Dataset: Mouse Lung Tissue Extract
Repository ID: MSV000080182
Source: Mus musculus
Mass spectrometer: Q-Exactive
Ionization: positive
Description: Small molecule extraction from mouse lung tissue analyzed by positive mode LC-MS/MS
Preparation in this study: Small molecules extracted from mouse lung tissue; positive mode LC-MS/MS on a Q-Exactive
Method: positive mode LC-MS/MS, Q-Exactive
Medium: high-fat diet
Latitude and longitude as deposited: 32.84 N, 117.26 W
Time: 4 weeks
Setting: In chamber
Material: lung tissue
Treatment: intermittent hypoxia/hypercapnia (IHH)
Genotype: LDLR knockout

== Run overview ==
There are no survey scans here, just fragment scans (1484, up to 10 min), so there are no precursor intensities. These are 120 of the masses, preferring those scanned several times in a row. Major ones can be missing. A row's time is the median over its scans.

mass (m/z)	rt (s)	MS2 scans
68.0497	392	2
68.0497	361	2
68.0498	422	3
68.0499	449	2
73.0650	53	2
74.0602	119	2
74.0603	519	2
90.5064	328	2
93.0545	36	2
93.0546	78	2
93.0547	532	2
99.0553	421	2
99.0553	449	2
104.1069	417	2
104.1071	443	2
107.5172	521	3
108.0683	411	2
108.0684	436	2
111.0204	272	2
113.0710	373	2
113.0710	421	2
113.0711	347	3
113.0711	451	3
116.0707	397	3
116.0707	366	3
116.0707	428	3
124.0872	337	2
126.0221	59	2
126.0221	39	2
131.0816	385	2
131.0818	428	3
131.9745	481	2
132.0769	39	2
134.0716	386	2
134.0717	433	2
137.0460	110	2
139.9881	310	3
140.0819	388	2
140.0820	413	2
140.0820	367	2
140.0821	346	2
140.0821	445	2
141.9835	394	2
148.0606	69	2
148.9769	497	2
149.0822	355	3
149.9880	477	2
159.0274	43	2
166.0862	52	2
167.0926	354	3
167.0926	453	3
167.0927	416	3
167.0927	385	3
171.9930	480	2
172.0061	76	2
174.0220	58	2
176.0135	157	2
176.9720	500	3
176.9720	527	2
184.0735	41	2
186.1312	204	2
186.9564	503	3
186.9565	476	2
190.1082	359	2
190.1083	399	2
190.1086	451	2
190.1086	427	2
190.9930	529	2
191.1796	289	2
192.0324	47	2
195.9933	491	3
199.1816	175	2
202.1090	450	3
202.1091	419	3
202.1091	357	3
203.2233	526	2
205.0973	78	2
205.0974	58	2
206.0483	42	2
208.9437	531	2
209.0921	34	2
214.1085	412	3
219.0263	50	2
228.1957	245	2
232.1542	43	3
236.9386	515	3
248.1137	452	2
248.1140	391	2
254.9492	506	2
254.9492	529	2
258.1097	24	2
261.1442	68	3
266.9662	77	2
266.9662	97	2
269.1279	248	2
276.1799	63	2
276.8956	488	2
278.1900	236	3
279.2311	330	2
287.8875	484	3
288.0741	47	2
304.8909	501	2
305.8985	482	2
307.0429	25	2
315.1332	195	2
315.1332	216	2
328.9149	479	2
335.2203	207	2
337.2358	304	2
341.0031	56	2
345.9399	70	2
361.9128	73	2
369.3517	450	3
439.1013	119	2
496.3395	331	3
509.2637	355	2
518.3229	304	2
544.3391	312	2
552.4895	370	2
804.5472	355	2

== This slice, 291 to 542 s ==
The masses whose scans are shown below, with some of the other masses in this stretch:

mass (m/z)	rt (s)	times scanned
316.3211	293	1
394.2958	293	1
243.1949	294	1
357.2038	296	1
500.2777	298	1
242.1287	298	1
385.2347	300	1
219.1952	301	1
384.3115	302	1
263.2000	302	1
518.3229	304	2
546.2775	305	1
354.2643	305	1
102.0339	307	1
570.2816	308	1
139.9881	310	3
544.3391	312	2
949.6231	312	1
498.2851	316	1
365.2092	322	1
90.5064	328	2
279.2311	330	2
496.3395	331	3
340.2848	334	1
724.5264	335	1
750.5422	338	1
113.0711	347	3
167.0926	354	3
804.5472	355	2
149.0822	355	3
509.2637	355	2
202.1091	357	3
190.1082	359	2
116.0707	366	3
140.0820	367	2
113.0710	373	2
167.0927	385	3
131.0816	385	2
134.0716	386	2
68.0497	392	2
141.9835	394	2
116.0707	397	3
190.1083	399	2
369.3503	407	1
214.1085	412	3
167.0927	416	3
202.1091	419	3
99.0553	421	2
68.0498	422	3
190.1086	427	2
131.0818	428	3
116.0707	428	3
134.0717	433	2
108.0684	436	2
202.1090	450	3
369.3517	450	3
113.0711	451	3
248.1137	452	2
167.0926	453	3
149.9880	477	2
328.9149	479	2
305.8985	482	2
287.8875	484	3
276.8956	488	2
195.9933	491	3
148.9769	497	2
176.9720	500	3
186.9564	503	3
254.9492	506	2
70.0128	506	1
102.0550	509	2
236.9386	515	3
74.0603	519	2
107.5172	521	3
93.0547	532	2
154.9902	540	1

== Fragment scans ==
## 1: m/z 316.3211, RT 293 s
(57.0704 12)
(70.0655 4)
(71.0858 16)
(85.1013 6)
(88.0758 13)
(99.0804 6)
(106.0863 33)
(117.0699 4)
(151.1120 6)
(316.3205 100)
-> The ion is C19H42NO2+. Estimated probability 1.00.
Peak assignments: m/z 57.0704 C4H9+; m/z 71.0858 C5H11+; m/z 85.1013 C6H13+; m/z 99.0804 C6H11O+; m/z 316.3205 C19H42NO2+ precursor

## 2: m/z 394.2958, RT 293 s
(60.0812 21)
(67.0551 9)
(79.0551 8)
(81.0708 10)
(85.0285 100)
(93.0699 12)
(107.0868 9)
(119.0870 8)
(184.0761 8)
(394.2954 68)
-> The ion is C23H40NO4+. Estimated probability 1.00. Likely class: Fatty Acyls.
Peak assignments: m/z 60.0812 C3H10N+; m/z 67.0551 C5H7+; m/z 79.0551 C6H7+; m/z 81.0708 C6H9+; m/z 85.0285 C4H5O2+; m/z 93.0699 C7H9+; m/z 184.0761 C12H10NO+; m/z 394.2954 C23H40NO4+ precursor

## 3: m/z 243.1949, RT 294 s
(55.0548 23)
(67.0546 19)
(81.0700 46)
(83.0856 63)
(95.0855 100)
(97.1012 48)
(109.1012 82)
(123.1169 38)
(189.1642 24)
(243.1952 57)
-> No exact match. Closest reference: FA 18:2;O ([M+H]+ 297.2424), shifted by -54.0470 (-C4H6). Likely C14H26O3, observed as [M+H]+. The formula is firmer than the structure.
Peak assignments: m/z 55.0548 C4H7+ (loss of C10H20O3); m/z 67.0546 C5H7+ (loss of C9H20O3); m/z 81.0700 C6H9+ (loss of C8H18O3); m/z 83.0856 C6H11+ (loss of C8H16O3); m/z 95.0855 C7H11+ (loss of C7H16O3); m/z 97.1012 C7H13+ (loss of C7H14O3); m/z 109.1012 C8H13+ (loss of C6H14O3); m/z 123.1169 C9H15+ (loss of C5H12O3); m/z 189.1642 C14H21+ (loss of 3 H2O); m/z 243.1952 C14H27O3+ precursor

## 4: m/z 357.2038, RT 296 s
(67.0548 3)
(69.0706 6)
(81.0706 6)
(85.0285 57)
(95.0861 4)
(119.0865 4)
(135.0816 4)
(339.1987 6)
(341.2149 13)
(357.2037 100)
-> The ion is C20H30NaO4+. Another ion of the same compound would help confirm this. Estimated probability 0.97.
Peak assignments: m/z 67.0548 C5H7+; m/z 69.0706 C5H9+; m/z 81.0706 C6H9+; m/z 85.0285 C4H5O2+; m/z 95.0861 C7H11+; m/z 119.0865 C9H11+; m/z 135.0816 C9H11O+; m/z 357.2037 C20H30NaO4+ precursor

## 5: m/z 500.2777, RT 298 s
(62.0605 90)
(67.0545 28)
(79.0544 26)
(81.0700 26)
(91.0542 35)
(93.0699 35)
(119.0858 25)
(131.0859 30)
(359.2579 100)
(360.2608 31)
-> Fragments are those of a lysophosphatidylethanolamine. Mass fits LPE 20:5, C25H42NO7P, as [M+H]+.
Peak assignments: m/z 62.0605 C2H8NO+; m/z 67.0545 C5H7+; m/z 79.0544 C6H7+; m/z 81.0700 C6H9+; m/z 91.0542 C7H7+; m/z 93.0699 C7H9+; m/z 119.0858 C9H11+; m/z 131.0859 C10H11+; m/z 359.2579 C23H35O3+ (loss of C2H8NO4P)

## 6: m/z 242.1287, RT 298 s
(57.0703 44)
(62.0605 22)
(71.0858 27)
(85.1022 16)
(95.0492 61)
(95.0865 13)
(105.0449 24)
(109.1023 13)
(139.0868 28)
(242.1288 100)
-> C14H16N3O+; most likely C14H15N3O as [M+H]+. No structure assigned. Estimated probability 0.84.
Peak assignments: m/z 57.0703 C4H9+ (loss of C10H7N3O); m/z 62.0605 C2H8NO+ (loss of C12H8N2); m/z 71.0858 C5H11+ (loss of C9H5N3O); m/z 95.0492 C6H7O+ (loss of C8H9N3); m/z 95.0865 C7H11+ (loss of C7H5N3O); m/z 105.0449 C6H5N2+ (loss of C8H11NO); m/z 109.1023 C8H13+ (loss of C6H3N3O); m/z 139.0868 C7H11N2O+ (loss of C7H5N); m/z 242.1288 C14H16N3O+ precursor

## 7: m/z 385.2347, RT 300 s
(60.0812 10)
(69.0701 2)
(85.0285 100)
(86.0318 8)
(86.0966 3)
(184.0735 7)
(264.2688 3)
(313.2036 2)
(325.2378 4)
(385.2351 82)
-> The ion is C22H34NaO4+. Another ion of the same compound would help confirm this. Estimated probability 0.98.
Peak assignments: m/z 85.0285 C4H5O2+; m/z 385.2351 C22H34NaO4+ precursor

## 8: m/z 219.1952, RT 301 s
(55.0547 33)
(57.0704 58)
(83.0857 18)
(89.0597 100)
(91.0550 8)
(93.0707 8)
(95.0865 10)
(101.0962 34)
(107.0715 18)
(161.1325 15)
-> C12H27O3+; most likely C12H26O3 as [M+H]+. No structure assigned. Estimated probability 1.00. Likely class: Organooxygen compounds.
Chance of each structure for C12H26O3 [M+H]+: 0.48 1-[2-(2-butoxyethoxy)ethoxy]butane, CCCCOCCOCCOCCCC; 0.52 other
Peak assignments: m/z 55.0547 C4H7+; m/z 57.0704 C4H9+ (loss of C8H18O3); m/z 83.0857 C6H11+; m/z 93.0707 C7H9+; m/z 95.0865 C7H11+; m/z 101.0962 C6H13O+ (loss of C6H14O2); m/z 107.0715 C4H11O3+ (loss of C8H16)

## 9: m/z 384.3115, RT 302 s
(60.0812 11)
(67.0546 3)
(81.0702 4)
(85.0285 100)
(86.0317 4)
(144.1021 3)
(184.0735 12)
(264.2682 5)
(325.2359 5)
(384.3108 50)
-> [M+H]+ of CAR 15:1, C22H41NO4 (rule-based lipid annotation).
Peak assignments: m/z 60.0812 C3H10N+; m/z 85.0285 C4H5O2+; m/z 264.2682 C18H34N+ (loss of C4H8O4); m/z 325.2359 C19H33O4+ (loss of C3H9N); m/z 384.3108 C22H42NO4+ precursor

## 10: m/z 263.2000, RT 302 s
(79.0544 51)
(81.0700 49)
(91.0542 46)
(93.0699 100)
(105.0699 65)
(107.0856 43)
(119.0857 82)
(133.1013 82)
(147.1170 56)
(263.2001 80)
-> The ion is C17H27O2+. Estimated probability 1.00.
Peak assignments: m/z 79.0544 C6H7+ (loss of C11H20O2); m/z 81.0700 C6H9+ (loss of C11H18O2); m/z 91.0542 C7H7+ (loss of C10H20O2); m/z 93.0699 C7H9+ (loss of C10H18O2); m/z 105.0699 C8H9+ (loss of C9H18O2); m/z 107.0856 C8H11+ (loss of C9H16O2); m/z 119.0857 C9H11+ (loss of C8H16O2); m/z 133.1013 C10H13+ (loss of C7H14O2); m/z 147.1170 C11H15+ (loss of C6H12O2); m/z 263.2001 C17H27O2+ precursor

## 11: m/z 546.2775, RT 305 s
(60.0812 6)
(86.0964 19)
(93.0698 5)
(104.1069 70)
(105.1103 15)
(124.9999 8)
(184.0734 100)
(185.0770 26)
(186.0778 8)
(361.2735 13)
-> A weak lead: LPS 20:4, C26H44NO9P, [M+H]+. Estimated probability 0.53.
Peak assignments: m/z 60.0812 C3H10N+; m/z 86.0964 C5H12N+; m/z 93.0698 C7H9+; m/z 104.1069 C5H14NO+; m/z 124.9999 C2H6O4P+; m/z 184.0734 C5H15NO4P+; m/z 361.2735 C23H37O3+ (loss of C3H8NO6P)

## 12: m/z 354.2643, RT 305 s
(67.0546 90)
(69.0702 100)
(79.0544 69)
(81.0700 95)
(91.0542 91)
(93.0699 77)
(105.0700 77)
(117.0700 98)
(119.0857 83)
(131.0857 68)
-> Level 3: C20H32O4 | [M+NH4]+ | 14-hydroxy-14-(hydroxymethyl)-5,9-dimethyltetracyclo[11.2.1.0,.0,]hexadecane-5-carboxylic acid or isomer | C12(C)CCCC(C)(C(=O)O)C1CCC13CC(CCC12)C(O)(CO)C3.
Peak assignments: m/z 67.0546 C5H7+; m/z 69.0702 C5H9+; m/z 79.0544 C6H7+; m/z 81.0700 C6H9+; m/z 91.0542 C7H7+; m/z 93.0699 C7H9+; m/z 105.0700 C8H9+; m/z 117.0700 C9H9+; m/z 119.0857 C9H11+; m/z 131.0857 C10H11+

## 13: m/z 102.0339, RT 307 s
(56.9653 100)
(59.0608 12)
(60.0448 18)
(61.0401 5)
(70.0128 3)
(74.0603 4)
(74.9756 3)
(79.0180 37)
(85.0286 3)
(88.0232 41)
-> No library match. No confident formula.

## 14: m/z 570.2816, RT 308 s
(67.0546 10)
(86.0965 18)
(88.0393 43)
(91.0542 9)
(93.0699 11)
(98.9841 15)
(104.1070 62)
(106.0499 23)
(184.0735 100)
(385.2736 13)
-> A weak lead: LPS 22:6, C28H44NO9P, [M+H]+. Estimated probability 0.63.
Peak assignments: m/z 67.0546 C5H7+; m/z 86.0965 C5H12N+; m/z 88.0393 C3H6NO2+; m/z 91.0542 C7H7+; m/z 93.0699 C7H9+; m/z 98.9841 H4O4P+; m/z 104.1070 C5H14NO+; m/z 106.0499 C3H8NO3+; m/z 184.0735 C5H15NO4P+

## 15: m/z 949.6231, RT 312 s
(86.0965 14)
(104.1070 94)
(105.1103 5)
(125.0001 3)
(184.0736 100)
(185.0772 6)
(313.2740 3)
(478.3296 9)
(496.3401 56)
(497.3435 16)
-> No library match. No confident formula. By mass alone: 104.1070 C5H14NO+, 86.0965 C5H12N+. Possible markers: 104.1070 (choline).

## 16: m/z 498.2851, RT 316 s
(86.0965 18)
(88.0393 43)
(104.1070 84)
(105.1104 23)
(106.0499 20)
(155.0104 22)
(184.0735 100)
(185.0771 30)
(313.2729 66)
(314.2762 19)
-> A weak lead: LPS 16:0, C22H44NO9P, [M+H]+. Estimated probability 0.55.
Peak assignments: m/z 86.0965 C5H12N+; m/z 88.0393 C3H6NO2+; m/z 104.1070 C5H14NO+; m/z 106.0499 C3H8NO3+; m/z 155.0104 C3H8O5P+; m/z 184.0735 C5H15NO4P+; m/z 313.2729 C19H37O3+ (loss of C3H8NO6P)

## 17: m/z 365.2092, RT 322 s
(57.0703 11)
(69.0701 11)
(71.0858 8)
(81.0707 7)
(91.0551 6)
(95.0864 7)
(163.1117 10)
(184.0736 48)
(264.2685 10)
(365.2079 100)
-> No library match. No confident formula. By mass alone: 95.0864 C7H11+, 91.0551 C7H7+, 81.0707 C6H9+, 71.0858 C5H11+, 69.0701 C5H9+, 57.0703 C4H9+.

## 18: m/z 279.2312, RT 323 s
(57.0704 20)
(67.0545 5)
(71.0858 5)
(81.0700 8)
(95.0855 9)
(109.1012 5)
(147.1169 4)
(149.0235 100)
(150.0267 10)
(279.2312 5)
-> The ion is C18H31O2+. Some main peaks are unassigned, so the spectrum may be mixed.

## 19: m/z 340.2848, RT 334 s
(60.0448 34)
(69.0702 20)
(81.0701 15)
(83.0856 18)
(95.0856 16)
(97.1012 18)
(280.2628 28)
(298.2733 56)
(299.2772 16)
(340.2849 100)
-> C20H38NO3+; most likely C20H37NO3 as [M+H]+. No structure assigned. Estimated probability 0.80.
Peak assignments: m/z 60.0448 C2H6NO+; m/z 69.0702 C5H9+; m/z 81.0701 C6H9+; m/z 83.0856 C6H11+; m/z 95.0856 C7H11+; m/z 97.1012 C7H13+; m/z 280.2628 C18H34NO+ (loss of C2H4O2); m/z 298.2733 C18H36NO2+ (loss of C2H2O); m/z 340.2849 C20H38NO3+ precursor

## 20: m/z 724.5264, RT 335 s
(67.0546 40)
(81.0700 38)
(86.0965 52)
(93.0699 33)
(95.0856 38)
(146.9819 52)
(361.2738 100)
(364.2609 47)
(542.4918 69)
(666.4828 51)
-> Best ion formula, uncertain: C41H75NO7P+. Estimated probability 0.86. Likely class: Glycerophospholipids.
Peak assignments: m/z 67.0546 C5H7+; m/z 81.0700 C6H9+; m/z 86.0965 C5H12N+; m/z 93.0699 C7H9+; m/z 95.0856 C7H11+; m/z 361.2738 C23H37O3+; m/z 364.2609 C18H39NO4P+; m/z 542.4918 C36H64NO2+ (loss of C5H11O5P); m/z 666.4828 C38H69NO6P+ (loss of C3H6O)

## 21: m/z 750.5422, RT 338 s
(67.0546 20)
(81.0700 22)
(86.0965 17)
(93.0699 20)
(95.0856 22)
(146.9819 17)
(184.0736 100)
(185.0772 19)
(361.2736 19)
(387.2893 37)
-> Best ion formula, uncertain: C43H77NO7P+. Estimated probability 0.90. Likely class: Glycerophospholipids. A better scan would help confirm this.
Peak assignments: m/z 67.0546 C5H7+; m/z 81.0700 C6H9+; m/z 86.0965 C5H12N+; m/z 93.0699 C7H9+; m/z 95.0856 C7H11+; m/z 184.0736 C5H15NO4P+; m/z 361.2736 C23H37O3+; m/z 387.2893 C25H39O3+

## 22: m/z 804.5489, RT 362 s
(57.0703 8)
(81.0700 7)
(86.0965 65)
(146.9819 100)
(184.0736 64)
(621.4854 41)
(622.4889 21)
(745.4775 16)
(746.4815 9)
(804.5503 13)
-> C44H80NNaO8P+; most likely C44H80NO8P as [M+Na]+. No structure assigned. Estimated probability 0.75. Likely class: Glycerophospholipids.
Peak assignments: m/z 57.0703 C4H9+; m/z 81.0700 C6H9+; m/z 86.0965 C5H12N+; m/z 146.9819 C2H5NaO4P+; m/z 745.4775 C41H71NaO8P+ (loss of C3H9N); m/z 804.5503 C44H80NNaO8P+ precursor

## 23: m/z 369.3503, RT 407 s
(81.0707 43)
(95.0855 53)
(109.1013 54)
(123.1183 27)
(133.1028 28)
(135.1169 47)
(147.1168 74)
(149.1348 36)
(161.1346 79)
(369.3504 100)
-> The ion is C27H45+. Estimated probability 1.00. Likely class: Steroids and steroid derivatives.
Chance of each structure: 0.18 Cholestan-3-One, CC(C)CCCC(C)C1CCC2C3CCC4CC(=O)CCC4(C)C3CCC12C as [M+H-H2O]+; 0.07 5-beta-cholestan-3-beta,6-beta-diol, CC(C)CCCC(C)C1CCC2C3CC(O)C4CC(O)CCC4(C)C3CCC12C as [M+H-2H2O]+; 0.06 5beta-cholestane-3alpha,7alpha-diol, CC(C)CCCC(C)C1CCC2C3C(O)CC4CC(O)CCC4(C)C3CCC12C as [M+H-2H2O]+; 0.06 5alpha-Hydroxycholesterol, CC(C)CCCC(C)C1CCC2C3CCC4(O)CC(O)CCC4(C)C3CCC12C as [M+H-2H2O]+; 0.05 CC(C)CCCC(C)C1CCC2C3CCC4CC(O)CC(O)C4(C)C3CCC12C as [M+H-2H2O]+; 0.58 other
Peak assignments: m/z 81.0707 C6H9+; m/z 95.0855 C7H11+; m/z 109.1013 C8H13+; m/z 135.1169 C10H15+; m/z 147.1168 C11H15+; m/z 369.3504 C27H45+ precursor

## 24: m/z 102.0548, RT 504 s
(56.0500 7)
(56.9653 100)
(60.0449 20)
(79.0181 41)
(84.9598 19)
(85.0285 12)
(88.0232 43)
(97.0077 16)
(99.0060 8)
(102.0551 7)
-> C4H8NO2+; most likely C4H7NO2 as [M+H]+. No structure assigned. Some main peaks are unassigned, so the spectrum may be mixed.

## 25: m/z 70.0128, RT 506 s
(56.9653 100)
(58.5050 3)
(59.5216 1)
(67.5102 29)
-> Reads as inorganic or metal-containing ion. A better scan would help confirm this. Estimated probability 0.76.

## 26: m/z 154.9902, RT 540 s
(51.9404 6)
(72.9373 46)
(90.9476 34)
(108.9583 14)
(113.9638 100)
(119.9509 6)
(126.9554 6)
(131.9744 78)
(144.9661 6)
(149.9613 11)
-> Reads as inorganic or metal-containing ion. Estimated probability 0.80.

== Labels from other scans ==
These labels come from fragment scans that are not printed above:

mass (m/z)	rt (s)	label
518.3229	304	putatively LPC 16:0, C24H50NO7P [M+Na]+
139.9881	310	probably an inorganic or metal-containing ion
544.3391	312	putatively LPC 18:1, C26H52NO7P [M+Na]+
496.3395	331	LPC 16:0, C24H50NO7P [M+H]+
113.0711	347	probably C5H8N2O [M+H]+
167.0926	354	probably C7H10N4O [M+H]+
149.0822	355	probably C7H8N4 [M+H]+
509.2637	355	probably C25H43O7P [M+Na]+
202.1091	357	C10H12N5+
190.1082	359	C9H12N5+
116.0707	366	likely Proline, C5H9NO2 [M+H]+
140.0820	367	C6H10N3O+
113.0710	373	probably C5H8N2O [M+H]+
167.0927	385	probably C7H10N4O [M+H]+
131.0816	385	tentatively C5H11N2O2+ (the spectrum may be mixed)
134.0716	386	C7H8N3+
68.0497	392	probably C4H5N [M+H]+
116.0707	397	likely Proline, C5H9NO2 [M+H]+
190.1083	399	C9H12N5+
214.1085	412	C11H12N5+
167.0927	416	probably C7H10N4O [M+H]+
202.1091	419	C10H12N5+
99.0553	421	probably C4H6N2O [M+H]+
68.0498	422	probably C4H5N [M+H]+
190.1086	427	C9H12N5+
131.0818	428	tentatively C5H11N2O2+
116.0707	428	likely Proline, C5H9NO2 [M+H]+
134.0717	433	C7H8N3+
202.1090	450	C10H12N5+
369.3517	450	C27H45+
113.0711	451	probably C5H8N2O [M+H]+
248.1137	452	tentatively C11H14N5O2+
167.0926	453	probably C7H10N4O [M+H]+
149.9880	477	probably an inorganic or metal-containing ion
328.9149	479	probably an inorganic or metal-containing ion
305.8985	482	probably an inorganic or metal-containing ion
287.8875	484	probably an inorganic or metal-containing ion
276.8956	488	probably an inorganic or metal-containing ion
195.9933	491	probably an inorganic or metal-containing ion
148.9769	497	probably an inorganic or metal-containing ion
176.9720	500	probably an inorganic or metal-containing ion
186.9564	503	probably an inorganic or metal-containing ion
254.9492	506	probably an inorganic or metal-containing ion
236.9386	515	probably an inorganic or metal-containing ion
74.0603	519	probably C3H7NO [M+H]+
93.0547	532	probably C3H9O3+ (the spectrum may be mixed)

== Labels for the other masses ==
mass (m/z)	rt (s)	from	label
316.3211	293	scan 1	C19H42NO2+
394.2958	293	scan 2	C23H40NO4+
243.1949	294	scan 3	probably C14H26O3 [M+H]+
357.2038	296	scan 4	probably C20H30NaO4+
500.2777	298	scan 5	LPE 20:5, C25H42NO7P [M+H]+
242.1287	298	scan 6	probably C14H15N3O [M+H]+
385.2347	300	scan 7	probably C22H34NaO4+
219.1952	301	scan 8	probably C12H26O3 [M+H]+
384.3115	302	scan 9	CAR 15:1, C22H41NO4 [M+H]+
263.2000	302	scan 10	C17H27O2+
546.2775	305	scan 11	tentatively LPS 20:4, C26H44NO9P [M+H]+
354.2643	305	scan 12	tentatively 14-hydroxy-14-(hydroxymethyl)-5,9-dimethyltetracyclo[11.2.1.0,.0,]hexadecane-5-carboxylic acid or an isomer, C20H32O4 [M+NH4]+
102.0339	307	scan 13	unknown
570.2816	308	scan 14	tentatively LPS 22:6, C28H44NO9P [M+H]+
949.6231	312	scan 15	unknown
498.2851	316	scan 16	tentatively LPS 16:0, C22H44NO9P [M+H]+
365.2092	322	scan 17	unknown
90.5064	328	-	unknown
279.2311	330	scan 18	probably C18H31O2+ (the spectrum may be mixed)
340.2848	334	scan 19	probably C20H37NO3 [M+H]+
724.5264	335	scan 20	tentatively C41H75NO7P+
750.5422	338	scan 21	tentatively C43H77NO7P+
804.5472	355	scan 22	probably C44H80NO8P [M+Na]+
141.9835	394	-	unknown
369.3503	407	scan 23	C27H45+
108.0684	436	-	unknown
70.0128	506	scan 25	probably an inorganic or metal-containing ion
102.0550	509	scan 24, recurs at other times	probably C4H7NO2 [M+H]+ (the spectrum may be mixed) (perhaps background, or a peak's tail)
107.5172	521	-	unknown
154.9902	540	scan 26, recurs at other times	probably an inorganic or metal-containing ion (perhaps background, or a peak's tail)